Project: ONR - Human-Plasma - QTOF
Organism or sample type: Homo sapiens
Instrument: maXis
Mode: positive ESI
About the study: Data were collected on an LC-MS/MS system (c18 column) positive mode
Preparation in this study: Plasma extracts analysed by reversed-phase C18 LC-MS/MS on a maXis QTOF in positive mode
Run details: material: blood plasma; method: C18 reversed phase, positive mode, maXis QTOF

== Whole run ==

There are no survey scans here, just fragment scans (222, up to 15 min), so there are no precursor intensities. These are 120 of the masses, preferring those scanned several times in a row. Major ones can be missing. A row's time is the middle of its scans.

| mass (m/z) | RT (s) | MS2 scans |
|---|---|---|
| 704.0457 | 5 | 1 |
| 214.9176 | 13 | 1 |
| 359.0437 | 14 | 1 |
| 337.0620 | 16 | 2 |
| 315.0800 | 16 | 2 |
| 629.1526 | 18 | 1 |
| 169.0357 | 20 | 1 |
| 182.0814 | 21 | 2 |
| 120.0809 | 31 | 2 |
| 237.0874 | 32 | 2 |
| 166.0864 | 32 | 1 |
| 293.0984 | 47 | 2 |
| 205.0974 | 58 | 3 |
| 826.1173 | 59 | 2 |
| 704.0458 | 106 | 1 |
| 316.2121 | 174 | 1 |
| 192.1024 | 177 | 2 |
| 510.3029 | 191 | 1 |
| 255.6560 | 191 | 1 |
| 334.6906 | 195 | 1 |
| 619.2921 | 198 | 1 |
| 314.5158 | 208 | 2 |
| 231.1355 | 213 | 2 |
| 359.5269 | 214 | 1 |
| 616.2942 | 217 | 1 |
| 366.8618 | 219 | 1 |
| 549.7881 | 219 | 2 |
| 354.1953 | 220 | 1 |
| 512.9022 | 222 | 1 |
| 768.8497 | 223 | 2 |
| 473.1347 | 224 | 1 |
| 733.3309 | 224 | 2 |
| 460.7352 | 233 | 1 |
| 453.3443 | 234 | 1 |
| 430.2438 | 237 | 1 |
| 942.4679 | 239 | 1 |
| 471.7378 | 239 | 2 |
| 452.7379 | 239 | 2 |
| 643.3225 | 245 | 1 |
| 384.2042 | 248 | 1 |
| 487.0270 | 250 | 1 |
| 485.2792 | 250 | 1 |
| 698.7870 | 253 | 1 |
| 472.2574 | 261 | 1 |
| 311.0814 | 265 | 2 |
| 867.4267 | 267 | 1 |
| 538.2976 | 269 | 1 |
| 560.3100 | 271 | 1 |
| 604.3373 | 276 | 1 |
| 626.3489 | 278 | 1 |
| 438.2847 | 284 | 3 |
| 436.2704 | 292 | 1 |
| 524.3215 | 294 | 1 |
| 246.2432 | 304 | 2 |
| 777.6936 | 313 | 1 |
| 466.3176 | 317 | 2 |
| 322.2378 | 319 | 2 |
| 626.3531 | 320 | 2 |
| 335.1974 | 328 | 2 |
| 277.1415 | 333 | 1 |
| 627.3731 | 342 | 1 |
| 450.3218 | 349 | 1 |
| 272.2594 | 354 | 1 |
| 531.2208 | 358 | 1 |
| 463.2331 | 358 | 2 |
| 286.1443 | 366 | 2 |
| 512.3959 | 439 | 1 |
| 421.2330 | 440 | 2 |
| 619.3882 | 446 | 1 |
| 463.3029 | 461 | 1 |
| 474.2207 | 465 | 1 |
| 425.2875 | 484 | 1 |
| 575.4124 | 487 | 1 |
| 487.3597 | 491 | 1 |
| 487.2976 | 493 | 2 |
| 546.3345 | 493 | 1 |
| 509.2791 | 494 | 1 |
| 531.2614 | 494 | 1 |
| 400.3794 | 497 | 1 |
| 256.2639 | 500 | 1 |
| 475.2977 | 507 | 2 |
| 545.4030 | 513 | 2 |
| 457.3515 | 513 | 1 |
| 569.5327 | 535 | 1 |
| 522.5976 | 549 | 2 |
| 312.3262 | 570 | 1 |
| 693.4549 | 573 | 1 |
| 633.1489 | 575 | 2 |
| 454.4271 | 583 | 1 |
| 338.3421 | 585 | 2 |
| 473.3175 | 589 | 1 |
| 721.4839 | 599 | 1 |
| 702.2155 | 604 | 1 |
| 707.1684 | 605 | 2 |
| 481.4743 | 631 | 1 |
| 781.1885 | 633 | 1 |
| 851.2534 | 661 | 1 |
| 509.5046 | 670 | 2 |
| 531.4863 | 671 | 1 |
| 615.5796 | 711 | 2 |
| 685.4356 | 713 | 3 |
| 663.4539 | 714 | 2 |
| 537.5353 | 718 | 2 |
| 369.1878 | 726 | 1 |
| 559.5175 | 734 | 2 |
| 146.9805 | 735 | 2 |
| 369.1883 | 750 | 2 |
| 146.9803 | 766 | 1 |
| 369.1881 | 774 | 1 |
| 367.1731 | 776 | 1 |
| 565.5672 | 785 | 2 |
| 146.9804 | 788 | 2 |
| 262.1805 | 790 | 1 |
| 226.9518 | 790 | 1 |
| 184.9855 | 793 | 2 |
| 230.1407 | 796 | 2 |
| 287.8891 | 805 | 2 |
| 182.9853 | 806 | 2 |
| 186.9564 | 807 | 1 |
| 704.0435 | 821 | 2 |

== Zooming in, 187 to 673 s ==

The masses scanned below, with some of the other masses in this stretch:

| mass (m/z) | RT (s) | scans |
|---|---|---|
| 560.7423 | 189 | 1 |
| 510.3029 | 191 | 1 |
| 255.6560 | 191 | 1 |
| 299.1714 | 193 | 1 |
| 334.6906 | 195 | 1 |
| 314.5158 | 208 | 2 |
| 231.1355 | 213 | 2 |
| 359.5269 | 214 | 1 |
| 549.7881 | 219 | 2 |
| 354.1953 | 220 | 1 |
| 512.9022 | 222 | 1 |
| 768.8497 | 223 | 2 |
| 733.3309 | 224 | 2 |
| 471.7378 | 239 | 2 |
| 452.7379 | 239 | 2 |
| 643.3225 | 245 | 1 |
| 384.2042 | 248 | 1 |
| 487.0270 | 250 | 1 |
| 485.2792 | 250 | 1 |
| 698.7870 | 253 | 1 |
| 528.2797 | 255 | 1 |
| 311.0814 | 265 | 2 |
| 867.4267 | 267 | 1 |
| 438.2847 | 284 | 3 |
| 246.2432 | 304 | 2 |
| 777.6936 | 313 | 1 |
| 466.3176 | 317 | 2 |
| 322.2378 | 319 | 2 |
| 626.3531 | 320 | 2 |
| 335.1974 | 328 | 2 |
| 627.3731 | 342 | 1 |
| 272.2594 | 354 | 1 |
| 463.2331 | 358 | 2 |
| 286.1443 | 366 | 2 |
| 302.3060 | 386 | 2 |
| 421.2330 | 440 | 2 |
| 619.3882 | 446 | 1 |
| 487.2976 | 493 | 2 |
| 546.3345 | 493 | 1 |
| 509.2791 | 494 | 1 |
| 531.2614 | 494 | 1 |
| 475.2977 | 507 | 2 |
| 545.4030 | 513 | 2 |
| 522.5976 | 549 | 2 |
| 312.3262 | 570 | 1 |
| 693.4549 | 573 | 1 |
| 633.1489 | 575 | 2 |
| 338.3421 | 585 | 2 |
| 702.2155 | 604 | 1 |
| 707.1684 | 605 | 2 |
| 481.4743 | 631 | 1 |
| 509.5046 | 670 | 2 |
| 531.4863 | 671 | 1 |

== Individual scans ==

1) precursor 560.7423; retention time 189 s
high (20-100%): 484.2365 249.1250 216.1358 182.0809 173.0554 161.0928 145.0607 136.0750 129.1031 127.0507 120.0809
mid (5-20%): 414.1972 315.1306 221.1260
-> Fragments with one fitting formula: 173.0554 C6H9N2O4+, 145.0607 C5H9N2O3+, 127.0507 C5H7N2O2+, 120.0809 C8H10N+. Often a marker: 120.0809 (phenylalanine immonium); isomers are possible.

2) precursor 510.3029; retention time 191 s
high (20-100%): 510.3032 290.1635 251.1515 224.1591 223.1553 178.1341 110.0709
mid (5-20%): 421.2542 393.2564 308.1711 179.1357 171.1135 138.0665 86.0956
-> Assigned product ions: 308.1711 C14H22N5O3+, 223.1553 C11H19N4O+, 178.1341 C10H16N3+, 110.0709 C5H8N3+. Tentatively CC(C)CC(NC(=O)CNC(=O)C(CC(C)C)NC(=O)C(N)Cc1cnc[nH]1)C(=O)NC(C)C(=O)O or a related isomer (C23H39N7O6, [M+H]+). Likely class: Polypeptides.
Chance of each structure for C23H39N7O6 [M+H]+:
0.32 CC(C)CC(NC(=O)CNC(=O)C(CC(C)C)NC(=O)C(N)Cc1cnc[nH]1)C(=O)NC(C)C(=O)O
0.03 CCC(C)C(NC(=O)C(N)Cc1cnc[nH]1)C(=O)NCC(=O)NC(CC(C)C)C(=O)NC(C)C(=O)O (in silico)
0.65 other

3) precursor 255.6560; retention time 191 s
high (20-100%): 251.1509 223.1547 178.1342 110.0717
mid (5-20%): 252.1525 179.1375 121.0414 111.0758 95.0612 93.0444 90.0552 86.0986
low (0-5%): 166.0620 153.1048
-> Not annotated.

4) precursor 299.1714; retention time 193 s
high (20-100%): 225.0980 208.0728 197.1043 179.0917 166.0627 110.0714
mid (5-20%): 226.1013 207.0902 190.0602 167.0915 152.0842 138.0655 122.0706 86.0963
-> Fragments: 225.0980 C9H13N4O3+, 197.1043 C8H13N4O2+, 110.0714 C5H8N3+. Ion formula probably C13H23N4O4+.

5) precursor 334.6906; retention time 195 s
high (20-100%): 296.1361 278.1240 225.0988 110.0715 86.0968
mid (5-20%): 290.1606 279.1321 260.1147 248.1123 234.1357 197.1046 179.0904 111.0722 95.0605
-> Fragments with one fitting formula: 110.0715 C5H8N3+, 95.0605 C5H7N2+, 86.0968 C5H12N+. Often a marker: 110.0715 (histidine immonium), 86.0968 (leucine or isoleucine immonium); isomers are possible.

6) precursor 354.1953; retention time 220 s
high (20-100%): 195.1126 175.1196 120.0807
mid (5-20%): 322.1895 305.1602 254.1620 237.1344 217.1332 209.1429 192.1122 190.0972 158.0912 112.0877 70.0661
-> Fragments with one fitting formula: 120.0807 C8H10N+. Often a marker: 120.0807 (phenylalanine immonium); isomers are possible.

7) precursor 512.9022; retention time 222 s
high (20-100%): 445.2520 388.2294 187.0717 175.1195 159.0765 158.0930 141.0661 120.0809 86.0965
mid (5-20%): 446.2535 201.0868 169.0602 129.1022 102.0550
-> Fragments with one fitting formula: 159.0765 C6H11N2O3+, 141.0661 C6H9N2O2+, 129.1022 C6H13N2O+, 120.0809 C8H10N+, 86.0965 C5H12N+. Often a marker: 120.0809 (phenylalanine immonium), 86.0965 (leucine or isoleucine immonium); isomers are possible.

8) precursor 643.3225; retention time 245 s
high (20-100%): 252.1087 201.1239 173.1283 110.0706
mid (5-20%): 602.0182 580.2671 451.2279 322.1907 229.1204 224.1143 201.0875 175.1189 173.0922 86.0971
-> Fragments with one fitting formula: 173.0922 C7H13N2O3+, 86.0971 C5H12N+.

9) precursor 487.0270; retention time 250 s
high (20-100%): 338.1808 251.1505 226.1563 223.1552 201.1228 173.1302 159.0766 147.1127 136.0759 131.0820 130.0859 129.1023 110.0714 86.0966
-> Fragments with one fitting formula: 136.0759 C8H10NO+, 131.0820 C5H11N2O2+, 129.1023 C6H13N2O+, 110.0714 C5H8N3+, 86.0966 C5H12N+. Often a marker: 136.0759 (tyrosine immonium), 110.0714 (histidine immonium), 86.0966 (leucine or isoleucine immonium); isomers are possible.

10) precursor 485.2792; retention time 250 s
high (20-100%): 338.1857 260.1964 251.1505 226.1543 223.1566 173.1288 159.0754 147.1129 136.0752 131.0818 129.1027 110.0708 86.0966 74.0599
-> Formula candidates: C23H41N4O5S+, score 0.10. Fragments with one fitting formula: 147.1129 C6H15N2O2+, 131.0818 C5H11N2O2+, 129.1027 C6H13N2O+, 110.0708 C5H8N3+, 86.0966 C5H12N+. Often a marker: 110.0708 (histidine immonium), 86.0966 (leucine or isoleucine immonium); isomers are possible.

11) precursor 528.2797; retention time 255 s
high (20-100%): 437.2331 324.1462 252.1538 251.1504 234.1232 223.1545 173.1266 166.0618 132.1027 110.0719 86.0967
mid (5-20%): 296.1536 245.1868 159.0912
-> Fragments with one fitting formula: 159.0912 C10H11N2+, 132.1027 C6H14NO2+, 86.0967 C5H12N+. Often a marker: 86.0967 (leucine or isoleucine immonium); isomers are possible.

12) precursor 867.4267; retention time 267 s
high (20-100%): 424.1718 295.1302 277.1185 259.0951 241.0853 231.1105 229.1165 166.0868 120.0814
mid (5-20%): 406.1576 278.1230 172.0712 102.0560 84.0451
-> Fragments with one fitting formula: 172.0712 C6H10N3O3+, 166.0868 C9H12NO2+, 120.0814 C8H10N+, 84.0451 C4H6NO+. Often a marker: 120.0814 (phenylalanine immonium); isomers are possible.

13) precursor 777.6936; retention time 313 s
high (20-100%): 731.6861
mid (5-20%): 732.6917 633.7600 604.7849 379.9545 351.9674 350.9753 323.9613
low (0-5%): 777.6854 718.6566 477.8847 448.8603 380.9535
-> The ion is C47H94NaO6+.

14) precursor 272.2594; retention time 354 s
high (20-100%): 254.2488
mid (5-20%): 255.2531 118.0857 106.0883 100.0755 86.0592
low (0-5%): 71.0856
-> Ion C16H34NO2+, likely [M+H]+ of C16H33NO2; structure open.
Chance of each structure for C16H33NO2 [M+H]+:
0.11 CCCCCCCCCCCCN1CCOC(O)C1 (in silico)
0.89 other

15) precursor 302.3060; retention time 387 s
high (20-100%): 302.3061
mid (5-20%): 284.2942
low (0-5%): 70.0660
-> Ion C18H40NO2+, likely [M+H]+ of C18H39NO2; structure open. This scan alone may not settle the call.
Chance of each structure:
0.21 2,2'-(Tetradecylimino)diethanol, CCCCCCCCCCCCCCN(CCO)CCO as [M+H]+
0.07 stearic acid, CCCCCCCCCCCCCCCCCC(=O)O as [M+NH4]+
0.72 other

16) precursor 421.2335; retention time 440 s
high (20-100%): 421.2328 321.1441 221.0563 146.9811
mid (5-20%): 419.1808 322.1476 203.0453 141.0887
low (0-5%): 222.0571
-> Fragment formulas: 321.1441 C12H27NaO6P+, 203.0453 C6H13NaO4P+, 146.9811 C2H5NaO4P+, 141.0887 C6H14NaO2+. Tri(butoxyethyl)phosphate, C18H39O7P, [M+Na]+, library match (level 2). SMILES CCCCOCCOP(=O)(OCCOCCCC)OCCOCCCC

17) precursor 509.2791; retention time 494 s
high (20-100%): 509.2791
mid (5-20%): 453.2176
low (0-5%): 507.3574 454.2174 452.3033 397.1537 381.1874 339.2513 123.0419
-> [M+Na]+ of C29H43O4P; best candidate, uncertain: CC(C)(C)c1cc2c(c(C(C)(C)C)c1)OP(=O)(O)Oc1c(cc(C(C)(C)C)cc1C(C)(C)C)C2. This ion alone may not settle the call.

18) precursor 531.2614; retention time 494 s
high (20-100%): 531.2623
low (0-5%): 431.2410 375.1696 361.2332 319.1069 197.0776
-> Elutes with scan 17, and the two masses fit one molecule, C29H43O4P, as [M+Na]+ there and [M+2Na-H]+ here. Without that clue: Assigned ions: 375.1696 C21H22F3N2O+, 319.1069 C17H14F3N2O+, 197.0776 C11H11F2O+. Level 4: C33H33F3N2O | [M+H]+.

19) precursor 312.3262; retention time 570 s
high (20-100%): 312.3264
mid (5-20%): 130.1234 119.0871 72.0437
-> Fragment formulas: 130.1234 C7H16NO+, 72.0437 C3H6NO+. Ion formula probably C20H42NO+.
Chance of each structure for C20H41NO [M+H]+:
0.16 N,N-diethylhexadecanamide, CCCCCCCCCCCCCCCC(=O)N(CC)CC
0.05 N-tridecylheptanamide, CCCCCCCCCCCCCNC(=O)CCCCCC
0.04 N,N-dimethyloctadecanamide, CCCCCCCCCCCCCCCCCC(=O)N(C)C
0.75 other

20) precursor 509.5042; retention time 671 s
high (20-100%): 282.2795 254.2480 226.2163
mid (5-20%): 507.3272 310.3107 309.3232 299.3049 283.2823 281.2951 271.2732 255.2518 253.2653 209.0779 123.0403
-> Fragments: 299.3049 C18H39N2O+, 282.2795 C18H36NO+, 254.2480 C16H32NO+, 226.2163 C14H28NO+. Ion C32H65N2O2+, likely [M+H]+ of C32H64N2O2; structure open. Likely class: Fatty Acyls.
Chance of each structure for C32H64N2O2 [M+H]+:
0.50 N-[2-(tetradecanoylamino)ethyl]hexadecanamide, CCCCCCCCCCCCCCCC(=O)NCCNC(=O)CCCCCCCCCCCCC
0.50 other

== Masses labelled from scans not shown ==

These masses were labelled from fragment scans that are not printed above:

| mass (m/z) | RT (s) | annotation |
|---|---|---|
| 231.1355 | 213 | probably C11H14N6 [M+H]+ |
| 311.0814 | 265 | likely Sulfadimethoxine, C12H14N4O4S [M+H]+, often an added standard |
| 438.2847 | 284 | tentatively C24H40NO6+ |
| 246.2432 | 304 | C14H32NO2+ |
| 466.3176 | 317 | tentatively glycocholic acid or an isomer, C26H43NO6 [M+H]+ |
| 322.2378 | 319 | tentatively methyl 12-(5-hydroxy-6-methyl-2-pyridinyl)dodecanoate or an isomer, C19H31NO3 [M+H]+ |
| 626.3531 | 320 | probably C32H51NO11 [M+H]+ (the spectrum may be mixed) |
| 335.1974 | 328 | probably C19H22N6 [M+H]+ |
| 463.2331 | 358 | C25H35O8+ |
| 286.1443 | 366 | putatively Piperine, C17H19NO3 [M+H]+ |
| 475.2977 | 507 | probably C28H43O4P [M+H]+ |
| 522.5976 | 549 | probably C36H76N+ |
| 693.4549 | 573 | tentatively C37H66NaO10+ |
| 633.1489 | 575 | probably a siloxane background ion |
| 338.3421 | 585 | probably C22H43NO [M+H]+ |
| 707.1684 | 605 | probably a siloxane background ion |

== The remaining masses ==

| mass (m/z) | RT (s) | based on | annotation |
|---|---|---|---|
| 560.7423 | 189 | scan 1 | unassigned |
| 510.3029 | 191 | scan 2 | tentatively CC(C)CC(NC(=O)CNC(=O)C(CC(C)C)NC(=O)C(N)Cc1cnc[nH]1)C(=O)NC(C)C(=O)O or an isomer, C23H39N7O6 [M+H]+ |
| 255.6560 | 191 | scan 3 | unassigned |
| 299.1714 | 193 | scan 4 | tentatively C13H23N4O4+ |
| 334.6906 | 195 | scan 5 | unassigned |
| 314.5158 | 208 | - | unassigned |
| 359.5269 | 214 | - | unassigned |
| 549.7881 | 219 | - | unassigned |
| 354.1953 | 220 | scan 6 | unassigned |
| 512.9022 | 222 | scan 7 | unassigned |
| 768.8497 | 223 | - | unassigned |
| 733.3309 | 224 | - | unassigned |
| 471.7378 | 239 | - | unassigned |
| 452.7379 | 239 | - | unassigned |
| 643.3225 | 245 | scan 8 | unassigned |
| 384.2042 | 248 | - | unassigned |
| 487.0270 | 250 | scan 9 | unassigned |
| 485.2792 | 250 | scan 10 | unassigned |
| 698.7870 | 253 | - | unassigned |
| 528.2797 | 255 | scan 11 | unassigned |
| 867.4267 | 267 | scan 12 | unassigned |
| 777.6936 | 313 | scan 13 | probably C47H94NaO6+ |
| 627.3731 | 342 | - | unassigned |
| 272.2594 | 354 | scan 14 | probably C16H33NO2 [M+H]+ |
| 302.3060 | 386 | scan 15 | probably C18H39NO2 [M+H]+ |
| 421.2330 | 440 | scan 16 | putatively Tri(butoxyethyl)phosphate, C18H39O7P [M+Na]+, usually a lab contaminant |
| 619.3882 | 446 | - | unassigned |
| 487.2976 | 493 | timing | probably [M+H]+ of the molecule that gives 509.2791 (C29H43O4P), usually a lab contaminant |
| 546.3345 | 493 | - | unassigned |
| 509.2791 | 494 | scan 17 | tentatively CC(C)(C)c1cc2c(c(C(C)(C)C)c1)OP(=O)(O)Oc1c(cc(C(C)(C)C)cc1C(C)(C)C)C2, C29H43O4P [M+Na]+, usually a lab contaminant |
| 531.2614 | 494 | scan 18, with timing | probably C33H33F3N2O [M+H]+, though it may just be [M+2Na-H]+ of the molecule that gives 509.2791 (C29H43O4P), usually a lab contaminant |
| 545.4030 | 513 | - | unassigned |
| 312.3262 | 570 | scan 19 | tentatively C20H42NO+ |
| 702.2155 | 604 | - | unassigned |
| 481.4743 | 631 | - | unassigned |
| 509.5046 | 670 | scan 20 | probably C32H64N2O2 [M+H]+ |
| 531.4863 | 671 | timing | probably [M+Na]+ of the molecule that gives 509.5046 (C32H64N2O2) |

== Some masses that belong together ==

- At 494 s, 2 masses probably come from one molecule, tentatively CC(C)(C)c1cc2c(c(C(C)(C)C)c1)OP(=O)(O)Oc1c(cc(C(C)(C)C)cc1C(C)(C)C)C2 (C29H43O4P), usually a lab contaminant: 509.2791 [M+Na]+ and 487.2976 [M+H]+.
- At 670 s, 2 masses probably come from one molecule, C32H64N2O2: 509.5046 [M+H]+ and 531.4863 [M+Na]+.